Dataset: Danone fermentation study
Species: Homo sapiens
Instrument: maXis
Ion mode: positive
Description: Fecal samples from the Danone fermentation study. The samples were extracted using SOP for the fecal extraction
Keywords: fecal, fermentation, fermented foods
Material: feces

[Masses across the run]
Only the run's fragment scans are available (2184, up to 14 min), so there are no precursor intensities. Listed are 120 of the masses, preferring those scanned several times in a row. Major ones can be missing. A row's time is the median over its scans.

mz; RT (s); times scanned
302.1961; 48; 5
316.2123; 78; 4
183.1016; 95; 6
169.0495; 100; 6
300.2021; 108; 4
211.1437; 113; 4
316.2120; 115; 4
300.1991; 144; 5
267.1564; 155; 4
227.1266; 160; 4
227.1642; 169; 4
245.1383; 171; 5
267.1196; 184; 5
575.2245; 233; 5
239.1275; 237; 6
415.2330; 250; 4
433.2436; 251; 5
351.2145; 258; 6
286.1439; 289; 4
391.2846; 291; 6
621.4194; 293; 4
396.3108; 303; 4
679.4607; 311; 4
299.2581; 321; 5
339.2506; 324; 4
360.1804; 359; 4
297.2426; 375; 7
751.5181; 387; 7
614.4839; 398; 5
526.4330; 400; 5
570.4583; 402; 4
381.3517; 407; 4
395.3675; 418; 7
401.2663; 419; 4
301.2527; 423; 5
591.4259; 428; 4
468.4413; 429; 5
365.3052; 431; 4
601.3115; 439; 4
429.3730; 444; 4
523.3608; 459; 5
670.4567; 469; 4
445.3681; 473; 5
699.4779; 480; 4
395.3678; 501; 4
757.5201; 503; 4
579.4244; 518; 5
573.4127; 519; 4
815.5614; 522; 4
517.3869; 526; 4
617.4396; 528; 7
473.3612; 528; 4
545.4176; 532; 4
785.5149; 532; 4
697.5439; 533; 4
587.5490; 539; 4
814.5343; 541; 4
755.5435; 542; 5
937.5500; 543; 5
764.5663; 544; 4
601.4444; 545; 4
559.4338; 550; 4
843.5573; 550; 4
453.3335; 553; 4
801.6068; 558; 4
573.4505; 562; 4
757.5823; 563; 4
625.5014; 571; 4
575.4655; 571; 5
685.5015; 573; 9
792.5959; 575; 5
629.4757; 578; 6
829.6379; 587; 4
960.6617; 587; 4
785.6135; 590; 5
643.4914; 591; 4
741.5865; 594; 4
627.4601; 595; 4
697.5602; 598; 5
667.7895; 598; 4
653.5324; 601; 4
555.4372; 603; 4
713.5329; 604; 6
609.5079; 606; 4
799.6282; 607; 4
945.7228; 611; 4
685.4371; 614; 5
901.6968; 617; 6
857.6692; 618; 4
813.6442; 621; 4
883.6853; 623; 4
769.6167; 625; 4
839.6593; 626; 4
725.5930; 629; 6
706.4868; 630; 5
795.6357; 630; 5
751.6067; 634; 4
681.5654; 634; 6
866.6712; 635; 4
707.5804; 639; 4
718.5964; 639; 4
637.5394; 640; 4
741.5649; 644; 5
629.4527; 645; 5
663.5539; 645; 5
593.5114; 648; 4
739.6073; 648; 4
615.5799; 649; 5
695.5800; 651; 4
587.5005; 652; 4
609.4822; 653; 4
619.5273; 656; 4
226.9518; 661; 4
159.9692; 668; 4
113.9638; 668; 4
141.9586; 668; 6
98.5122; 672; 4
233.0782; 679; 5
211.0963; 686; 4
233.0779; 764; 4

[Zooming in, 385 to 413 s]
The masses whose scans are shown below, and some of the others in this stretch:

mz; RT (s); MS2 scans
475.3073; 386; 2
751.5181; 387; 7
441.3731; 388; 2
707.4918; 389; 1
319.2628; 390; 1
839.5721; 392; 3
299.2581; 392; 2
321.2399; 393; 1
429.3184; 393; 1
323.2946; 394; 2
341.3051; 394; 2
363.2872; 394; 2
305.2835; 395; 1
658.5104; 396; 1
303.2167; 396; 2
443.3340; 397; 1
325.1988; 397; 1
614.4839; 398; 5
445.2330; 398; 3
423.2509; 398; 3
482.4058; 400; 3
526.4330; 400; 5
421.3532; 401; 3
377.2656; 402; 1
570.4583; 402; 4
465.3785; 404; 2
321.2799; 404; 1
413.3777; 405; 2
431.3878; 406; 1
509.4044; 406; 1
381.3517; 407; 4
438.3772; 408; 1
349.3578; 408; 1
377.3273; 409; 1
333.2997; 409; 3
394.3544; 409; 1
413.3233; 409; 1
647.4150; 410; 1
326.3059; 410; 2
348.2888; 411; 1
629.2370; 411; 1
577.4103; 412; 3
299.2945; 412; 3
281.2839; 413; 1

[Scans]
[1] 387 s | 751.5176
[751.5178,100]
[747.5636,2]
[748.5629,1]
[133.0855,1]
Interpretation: Ion formula probably C37H76NaO13+. Another ion of the same compound would help confirm this.

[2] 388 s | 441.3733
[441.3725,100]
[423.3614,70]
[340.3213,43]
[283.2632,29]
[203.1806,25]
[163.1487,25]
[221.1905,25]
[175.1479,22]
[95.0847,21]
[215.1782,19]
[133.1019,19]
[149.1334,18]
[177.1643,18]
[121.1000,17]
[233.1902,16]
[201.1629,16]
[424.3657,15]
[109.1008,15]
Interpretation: The ion is C30H49O2+. Estimated probability 1.00.
Fragment ions: m/z 441.3725 C30H49O2+ precursor; m/z 423.3614 C30H47O+ (loss of H2O); m/z 283.2632 C18H35O2+; m/z 233.1902 C16H25O+; m/z 221.1905 C15H25O+; m/z 203.1806 C15H23+; m/z 177.1643 C13H21+; m/z 175.1479 C13H19+; m/z 163.1487 C12H19+; m/z 149.1334 C11H17+; m/z 133.1019 C10H13+; m/z 109.1008 C8H13+; m/z 95.0847 C7H11+

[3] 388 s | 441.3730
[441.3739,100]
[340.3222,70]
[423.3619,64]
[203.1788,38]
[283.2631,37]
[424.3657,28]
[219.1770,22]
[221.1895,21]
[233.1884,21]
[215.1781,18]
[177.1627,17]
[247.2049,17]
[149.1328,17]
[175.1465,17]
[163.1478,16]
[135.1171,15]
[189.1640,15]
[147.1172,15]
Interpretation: The ion is C30H49O2+.

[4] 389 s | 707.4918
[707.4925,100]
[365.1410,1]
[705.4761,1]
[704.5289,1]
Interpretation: Ion formula probably C35H72NaO12+. Another ion of the same compound would help confirm this.

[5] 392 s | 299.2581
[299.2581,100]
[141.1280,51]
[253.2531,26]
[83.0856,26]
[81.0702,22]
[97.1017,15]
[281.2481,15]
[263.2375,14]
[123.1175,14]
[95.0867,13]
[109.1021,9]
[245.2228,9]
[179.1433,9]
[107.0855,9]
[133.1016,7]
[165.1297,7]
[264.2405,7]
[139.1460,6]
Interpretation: The ion is C18H35O3+. Estimated probability 1.00.
Fragment ions: m/z 299.2581 C18H35O3+ precursor; m/z 281.2481 C18H33O2+ (loss of H2O); m/z 263.2375 C18H31O+ (loss of 2 H2O); m/z 253.2531 C17H33O+ (loss of CH2O2); m/z 141.1280 C9H17O+; m/z 133.1016 C10H13+; m/z 123.1175 C9H15+; m/z 109.1021 C8H13+; m/z 107.0855 C8H11+; m/z 97.1017 C7H13+; m/z 83.0856 C6H11+; m/z 81.0702 C6H9+

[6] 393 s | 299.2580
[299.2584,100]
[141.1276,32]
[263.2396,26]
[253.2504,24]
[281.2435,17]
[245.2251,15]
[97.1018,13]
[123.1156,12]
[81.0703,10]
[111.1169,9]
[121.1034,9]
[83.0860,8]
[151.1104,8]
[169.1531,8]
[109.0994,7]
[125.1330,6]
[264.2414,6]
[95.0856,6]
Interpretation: The ion is C18H35O3+. This scan alone may not settle the call.

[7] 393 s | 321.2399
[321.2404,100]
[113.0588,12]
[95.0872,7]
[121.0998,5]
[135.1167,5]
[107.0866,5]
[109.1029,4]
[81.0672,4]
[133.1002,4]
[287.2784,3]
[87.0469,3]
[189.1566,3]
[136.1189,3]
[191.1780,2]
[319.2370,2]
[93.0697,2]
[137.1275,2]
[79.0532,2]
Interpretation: Ion formula probably C18H34NaO3+. This scan alone may not settle the call.

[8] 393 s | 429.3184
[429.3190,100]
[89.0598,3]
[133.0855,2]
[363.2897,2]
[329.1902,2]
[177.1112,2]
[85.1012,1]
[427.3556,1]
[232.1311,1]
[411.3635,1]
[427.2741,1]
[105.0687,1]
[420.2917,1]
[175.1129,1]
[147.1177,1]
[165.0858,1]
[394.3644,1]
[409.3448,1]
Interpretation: Ion formula probably C22H46NaO6+. This scan alone may not settle the call.

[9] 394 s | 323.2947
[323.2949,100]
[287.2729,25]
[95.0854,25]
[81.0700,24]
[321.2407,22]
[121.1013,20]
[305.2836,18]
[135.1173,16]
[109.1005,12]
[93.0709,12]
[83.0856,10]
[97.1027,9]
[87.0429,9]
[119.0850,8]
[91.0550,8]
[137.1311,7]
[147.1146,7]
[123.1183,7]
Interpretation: The ion is C21H39O2+. Estimated probability 0.99.
Fragment ions: m/z 323.2949 C21H39O2+ precursor; m/z 305.2836 C21H37O+ (loss of H2O); m/z 287.2729 C21H35+ (loss of 2 H2O); m/z 135.1173 C10H15+; m/z 121.1013 C9H13+; m/z 119.0850 C9H11+; m/z 109.1005 C8H13+; m/z 95.0854 C7H11+; m/z 93.0709 C7H9+; m/z 91.0550 C7H7+; m/z 83.0856 C6H11+; m/z 81.0700 C6H9+

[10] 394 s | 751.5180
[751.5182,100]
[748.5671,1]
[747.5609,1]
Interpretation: The ion is C37H76NaO13+. Another ion of the same compound would help confirm this.

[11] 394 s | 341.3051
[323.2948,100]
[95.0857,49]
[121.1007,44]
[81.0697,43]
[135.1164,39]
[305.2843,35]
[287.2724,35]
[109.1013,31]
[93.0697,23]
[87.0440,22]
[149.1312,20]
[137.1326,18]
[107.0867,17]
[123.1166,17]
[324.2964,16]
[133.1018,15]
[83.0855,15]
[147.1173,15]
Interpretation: Ion C21H41O3+, likely [M+H]+ of C21H40O3; structure open. Estimated probability 0.98.
Fragment ions: m/z 323.2948 C21H39O2+ (loss of H2O); m/z 305.2843 C21H37O+ (loss of 2 H2O); m/z 147.1173 C11H15+; m/z 137.1326 C10H17+; m/z 135.1164 C10H15+; m/z 133.1018 C10H13+; m/z 123.1166 C9H15+; m/z 121.1007 C9H13+; m/z 109.1013 C8H13+; m/z 95.0857 C7H11+; m/z 93.0697 C7H9+; m/z 87.0440 C4H7O2+; m/z 83.0855 C6H11+; m/z 81.0697 C6H9+
Candidates for C21H40O3 [M+H]+, with the chance of each: henicosa-12,15-diene-1,2,4-triol, CCCCCC=CCC=CCCCCCCCC(O)CC(O)CO (0.27); henicosa-12,15-diene-1,2,3-triol, CCCCCC=CCC=CCCCCCCCCC(O)C(O)CO (0.05); not listed (0.68)

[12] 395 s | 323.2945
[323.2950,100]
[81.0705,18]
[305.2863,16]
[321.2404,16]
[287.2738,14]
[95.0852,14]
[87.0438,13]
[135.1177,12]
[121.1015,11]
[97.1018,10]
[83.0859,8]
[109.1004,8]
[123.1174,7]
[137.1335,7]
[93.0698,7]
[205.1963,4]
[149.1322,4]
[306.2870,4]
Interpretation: Elutes with scan 11, and together they fit one molecule, C21H40O3, as [M+H]+ there and [M+H-H2O]+ here. The ion is then C21H39O2+.
Fragment ions: m/z 323.2950 C21H39O2+ precursor; m/z 287.2738 C21H35+ (loss of 2 H2O); m/z 149.1322 C11H17+; m/z 137.1335 C10H17+; m/z 135.1177 C10H15+; m/z 123.1174 C9H15+; m/z 121.1015 C9H13+; m/z 109.1004 C8H13+; m/z 97.1018 C7H13+; m/z 95.0852 C7H11+; m/z 93.0698 C7H9+; m/z 87.0438 C4H7O2+; m/z 83.0859 C6H11+; m/z 81.0705 C6H9+

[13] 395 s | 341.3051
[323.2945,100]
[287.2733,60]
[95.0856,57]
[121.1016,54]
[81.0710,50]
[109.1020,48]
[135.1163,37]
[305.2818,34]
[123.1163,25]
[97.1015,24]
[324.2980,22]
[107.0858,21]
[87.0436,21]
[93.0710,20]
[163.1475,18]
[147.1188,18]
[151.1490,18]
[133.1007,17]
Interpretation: The ion is C21H41O3+. May be an in-source fragment. Estimated probability 1.00.
Fragment ions: m/z 323.2945 C21H39O2+ (loss of H2O); m/z 287.2733 C21H35+ (loss of 3 H2O); m/z 163.1475 C12H19+; m/z 151.1490 C11H19+; m/z 135.1163 C10H15+; m/z 133.1007 C10H13+; m/z 123.1163 C9H15+; m/z 121.1016 C9H13+; m/z 109.1020 C8H13+; m/z 107.0858 C8H11+; m/z 97.1015 C7H13+; m/z 95.0856 C7H11+; m/z 87.0436 C4H7O2+; m/z 81.0710 C6H9+

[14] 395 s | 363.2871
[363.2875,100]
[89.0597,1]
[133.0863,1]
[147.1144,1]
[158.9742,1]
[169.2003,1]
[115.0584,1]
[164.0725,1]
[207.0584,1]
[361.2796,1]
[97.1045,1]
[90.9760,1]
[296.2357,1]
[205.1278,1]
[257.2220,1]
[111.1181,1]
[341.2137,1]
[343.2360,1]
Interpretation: Appears at about the same time as scan 11, and together they fit one molecule, C21H40O3, as [M+H]+ there and [M+Na]+ here. The ion is then C21H40NaO3+.

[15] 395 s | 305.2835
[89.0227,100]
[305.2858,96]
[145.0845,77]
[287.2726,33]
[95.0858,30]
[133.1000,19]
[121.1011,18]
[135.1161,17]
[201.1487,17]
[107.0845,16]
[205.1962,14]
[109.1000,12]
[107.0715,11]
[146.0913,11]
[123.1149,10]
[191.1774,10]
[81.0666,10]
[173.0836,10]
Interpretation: Appears at about the same time as scan 11, and together they fit one molecule, C21H40O3, as [M+H]+ there and [M+H-2H2O]+ here. That would make the ion C21H37O+.

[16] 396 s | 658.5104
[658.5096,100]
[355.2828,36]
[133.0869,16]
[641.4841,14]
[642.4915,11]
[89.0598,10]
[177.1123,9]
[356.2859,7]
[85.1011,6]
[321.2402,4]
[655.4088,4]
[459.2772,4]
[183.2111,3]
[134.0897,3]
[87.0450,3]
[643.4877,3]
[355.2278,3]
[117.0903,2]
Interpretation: The ion is C33H72NO11+. This scan alone may not settle the call.

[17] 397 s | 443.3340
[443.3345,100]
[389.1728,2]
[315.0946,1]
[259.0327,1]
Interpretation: Ion formula probably C23H48NaO6+. Another ion of the same compound would help confirm this.

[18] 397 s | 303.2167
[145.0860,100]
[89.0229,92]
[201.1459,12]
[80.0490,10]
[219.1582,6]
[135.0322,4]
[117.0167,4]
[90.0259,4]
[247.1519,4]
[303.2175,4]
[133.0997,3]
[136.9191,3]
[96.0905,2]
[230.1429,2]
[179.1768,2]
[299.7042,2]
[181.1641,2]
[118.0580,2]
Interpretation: Ion C16H31O5+, likely [M+H]+ of C16H30O5; structure open. Estimated probability 0.92. Class: Fatty Acyls. This scan alone may not settle the call.
Fragment ions: m/z 303.2175 C16H31O5+ precursor; m/z 145.0860 C7H13O3+; m/z 89.0229 C3H5O3+
Candidates for C16H30O5 [M+H]+, with the chance of each: dibutyl 2-butoxybutanedioate, CCCCOC(=O)CC(OCCCC)C(=O)OCCCC (0.45); bis(2-methylpropyl) 2-(2-methylpropoxy)butanedioate, CC(C)COC(=O)CC(OCC(C)C)C(=O)OCC(C)C (0.13); not listed (0.42)

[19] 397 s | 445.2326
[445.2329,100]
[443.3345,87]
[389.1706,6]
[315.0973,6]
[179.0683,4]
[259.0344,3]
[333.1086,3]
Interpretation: Ion formula probably C20H39NaO7P+.

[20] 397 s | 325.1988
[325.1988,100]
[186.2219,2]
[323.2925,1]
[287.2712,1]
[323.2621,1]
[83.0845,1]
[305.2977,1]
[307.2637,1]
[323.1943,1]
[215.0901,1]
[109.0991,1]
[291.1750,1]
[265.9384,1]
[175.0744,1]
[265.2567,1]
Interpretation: Elutes with scan 18, and the two masses fit one molecule, C16H30O5, as [M+H]+ there and [M+Na]+ here. The ion is then C16H30NaO5+.

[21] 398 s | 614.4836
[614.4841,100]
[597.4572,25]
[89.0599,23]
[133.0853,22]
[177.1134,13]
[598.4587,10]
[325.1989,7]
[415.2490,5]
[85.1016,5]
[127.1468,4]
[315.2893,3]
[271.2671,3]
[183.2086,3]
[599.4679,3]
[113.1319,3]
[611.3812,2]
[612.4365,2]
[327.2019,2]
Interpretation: Ion formula probably C31H68NO10+. This scan alone may not settle the call. Estimated probability 0.71.
Fragment ions: m/z 614.4841 C31H68NO10+ precursor; m/z 597.4572 C31H65O10+ (loss of NH3); m/z 315.2893 C19H39O3+; m/z 133.0853 C6H13O3+; m/z 113.1319 C8H17+; m/z 89.0599 C4H9O2+; m/z 85.1016 C6H13+

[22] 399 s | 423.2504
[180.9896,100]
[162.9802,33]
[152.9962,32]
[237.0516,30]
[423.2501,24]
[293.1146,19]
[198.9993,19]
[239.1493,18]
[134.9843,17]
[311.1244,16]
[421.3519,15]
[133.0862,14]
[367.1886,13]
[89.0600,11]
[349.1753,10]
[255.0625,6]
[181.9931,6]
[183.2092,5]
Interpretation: [M+H]+ of C20H39O7P, probably dibutyl 2-dibutoxyphosphorylbutanedioate, CCCCOC(=O)CC(C(=O)OCCCC)P(=O)(OCCCC)OCCCC. Estimated probability 0.75.
Fragment ions: m/z 423.2501 C20H40O7P+ precursor; m/z 367.1886 C16H32O7P+ (loss of C4H8); m/z 293.1146 C12H22O6P+; m/z 255.0625 C8H16O7P+; m/z 237.0516 C8H14O6P+; m/z 180.9896 C4H6O6P+; m/z 162.9802 C4H4O5P+; m/z 134.9843 C3H4O4P+; m/z 133.0862 C6H13O3+; m/z 89.0600 C4H9O2+
Candidates for C20H39O7P [M+H]+, with the chance of each: dibutyl 2-dibutoxyphosphorylbutanedioate, CCCCOC(=O)CC(C(=O)OCCCC)P(=O)(OCCCC)OCCCC (0.75); not listed (0.25)

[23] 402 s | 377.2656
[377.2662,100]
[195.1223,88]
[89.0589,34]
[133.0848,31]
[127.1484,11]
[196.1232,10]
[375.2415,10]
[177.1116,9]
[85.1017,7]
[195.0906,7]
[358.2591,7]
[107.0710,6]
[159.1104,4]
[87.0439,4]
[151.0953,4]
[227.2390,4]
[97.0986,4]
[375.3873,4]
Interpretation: The ion is C21H38NaO4+. Another ion of the same compound would help confirm this.

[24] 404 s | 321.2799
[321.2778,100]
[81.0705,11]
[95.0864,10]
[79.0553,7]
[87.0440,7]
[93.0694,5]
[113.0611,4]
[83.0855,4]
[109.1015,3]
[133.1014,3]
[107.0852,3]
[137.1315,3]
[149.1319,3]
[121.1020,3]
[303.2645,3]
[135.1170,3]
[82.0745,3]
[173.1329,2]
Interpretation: The ion is C21H37O2+. Estimated probability 1.00.
Fragment ions: m/z 321.2778 C21H37O2+ precursor; m/z 173.1329 C13H17+; m/z 149.1319 C11H17+; m/z 135.1170 C10H15+; m/z 133.1014 C10H13+; m/z 121.1020 C9H13+; m/z 109.1015 C8H13+; m/z 107.0852 C8H11+; m/z 95.0864 C7H11+; m/z 93.0694 C7H9+; m/z 87.0440 C4H7O2+; m/z 83.0855 C6H11+; m/z 81.0705 C6H9+; m/z 79.0553 C6H7+

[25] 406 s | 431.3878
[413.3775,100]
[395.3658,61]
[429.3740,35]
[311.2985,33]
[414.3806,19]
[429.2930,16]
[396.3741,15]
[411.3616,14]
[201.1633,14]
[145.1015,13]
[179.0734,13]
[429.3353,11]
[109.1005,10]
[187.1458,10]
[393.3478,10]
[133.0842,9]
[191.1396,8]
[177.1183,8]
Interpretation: The ion is C29H51O2+.

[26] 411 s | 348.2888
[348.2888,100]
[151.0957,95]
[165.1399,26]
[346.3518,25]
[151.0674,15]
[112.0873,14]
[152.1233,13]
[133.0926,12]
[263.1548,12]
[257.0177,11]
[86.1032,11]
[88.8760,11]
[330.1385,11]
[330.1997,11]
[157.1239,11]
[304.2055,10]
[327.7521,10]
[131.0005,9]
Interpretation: Ion formula probably C20H39NNaO2+. Another ion of the same compound would help confirm this.

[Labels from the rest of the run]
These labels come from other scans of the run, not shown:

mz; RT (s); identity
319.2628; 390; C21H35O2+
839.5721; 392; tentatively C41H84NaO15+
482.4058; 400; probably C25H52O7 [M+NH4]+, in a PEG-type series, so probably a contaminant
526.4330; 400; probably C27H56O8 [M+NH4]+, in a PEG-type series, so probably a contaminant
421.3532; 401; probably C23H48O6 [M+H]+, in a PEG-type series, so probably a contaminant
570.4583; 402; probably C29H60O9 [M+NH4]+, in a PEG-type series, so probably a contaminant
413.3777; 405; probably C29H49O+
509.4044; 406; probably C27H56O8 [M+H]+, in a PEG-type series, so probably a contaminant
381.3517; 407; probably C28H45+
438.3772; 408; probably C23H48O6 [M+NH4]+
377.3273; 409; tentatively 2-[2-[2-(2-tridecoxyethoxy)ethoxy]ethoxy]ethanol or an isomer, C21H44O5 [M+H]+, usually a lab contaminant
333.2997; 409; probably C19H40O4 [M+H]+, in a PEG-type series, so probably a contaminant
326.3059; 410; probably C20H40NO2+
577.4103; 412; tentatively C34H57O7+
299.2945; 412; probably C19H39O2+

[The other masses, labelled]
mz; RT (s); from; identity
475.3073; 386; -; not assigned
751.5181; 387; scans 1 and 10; tentatively C37H76NaO13+
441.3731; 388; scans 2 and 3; C30H49O2+
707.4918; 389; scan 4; tentatively C35H72NaO12+
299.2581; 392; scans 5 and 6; C18H35O3+
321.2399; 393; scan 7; tentatively C18H34NaO3+
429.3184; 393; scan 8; tentatively C22H46NaO6+
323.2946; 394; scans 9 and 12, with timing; probably [M+H-H2O]+ of the molecule that gives 341.3051 (C21H40O3)
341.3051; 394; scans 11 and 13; probably C21H40O3 [M+H]+
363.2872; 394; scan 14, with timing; probably [M+Na]+ of the molecule that gives 341.3051 (C21H40O3)
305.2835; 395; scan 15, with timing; probably [M+H-2H2O]+ of the molecule that gives 341.3051 (C21H40O3)
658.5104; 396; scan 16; probably C33H72NO11+, in a PEG-type series, so probably a contaminant
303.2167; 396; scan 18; probably C16H30O5 [M+H]+
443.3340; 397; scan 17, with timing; probably [M+Na]+ of the molecule that gives 421.3532 (C23H48O6), in a PEG-type series, so probably a contaminant
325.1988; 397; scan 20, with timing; probably [M+Na]+ of the molecule that gives 303.2167 (C16H30O5)
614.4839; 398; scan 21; tentatively C31H68NO10+, in a PEG-type series, so probably a contaminant
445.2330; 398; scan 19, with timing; probably [M+Na]+ of the molecule that gives 423.2509 (likely dibutyl 2-dibutoxyphosphorylbutanedioate), usually a lab contaminant
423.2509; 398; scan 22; likely dibutyl 2-dibutoxyphosphorylbutanedioate, C20H39O7P [M+H]+, usually a lab contaminant
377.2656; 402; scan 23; probably C21H38NaO4+
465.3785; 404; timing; probably [M+H]+ of the molecule that gives 482.4058 (C25H52O7), in a PEG-type series, so probably a contaminant
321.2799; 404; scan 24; C21H37O2+
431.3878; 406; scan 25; probably C29H51O2+
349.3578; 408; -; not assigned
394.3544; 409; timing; probably [M+NH4]+ of the molecule that gives 377.3273 (C21H44O5), usually a lab contaminant
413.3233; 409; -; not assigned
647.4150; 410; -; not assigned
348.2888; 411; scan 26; tentatively C20H39NNaO2+
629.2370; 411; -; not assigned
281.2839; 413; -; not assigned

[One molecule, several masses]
- At 394 s, 4 masses probably come from one molecule, C21H40O3: 341.3051 [M+H]+, 363.2872 [M+Na]+, 323.2946 [M+H-H2O]+ and 305.2835 [M+H-2H2O]+.
- At 396 s, 2 masses probably come from one molecule, C16H30O5: 303.2167 [M+H]+ and 325.1988 [M+Na]+.
- At 398 s, 2 masses probably come from one molecule, likely dibutyl 2-dibutoxyphosphorylbutanedioate (C20H39O7P), usually a lab contaminant: 423.2509 [M+H]+ and 445.2330 [M+Na]+.
- At 400 s, 2 masses probably come from one molecule, C25H52O7, in a PEG-type series, so probably a contaminant: 482.4058 [M+NH4]+ and 465.3785 [M+H]+.
- At 401 s, 2 masses probably come from one molecule, C23H48O6, in a PEG-type series, so probably a contaminant: 421.3532 [M+H]+ and 443.3340 [M+Na]+.
- At 409 s, 2 masses probably come from one molecule, tentatively 2-[2-[2-(2-tridecoxyethoxy)ethoxy]ethoxy]ethanol or an isomer (C21H44O5), usually a lab contaminant: 377.3273 [M+H]+ and 394.3544 [M+NH4]+.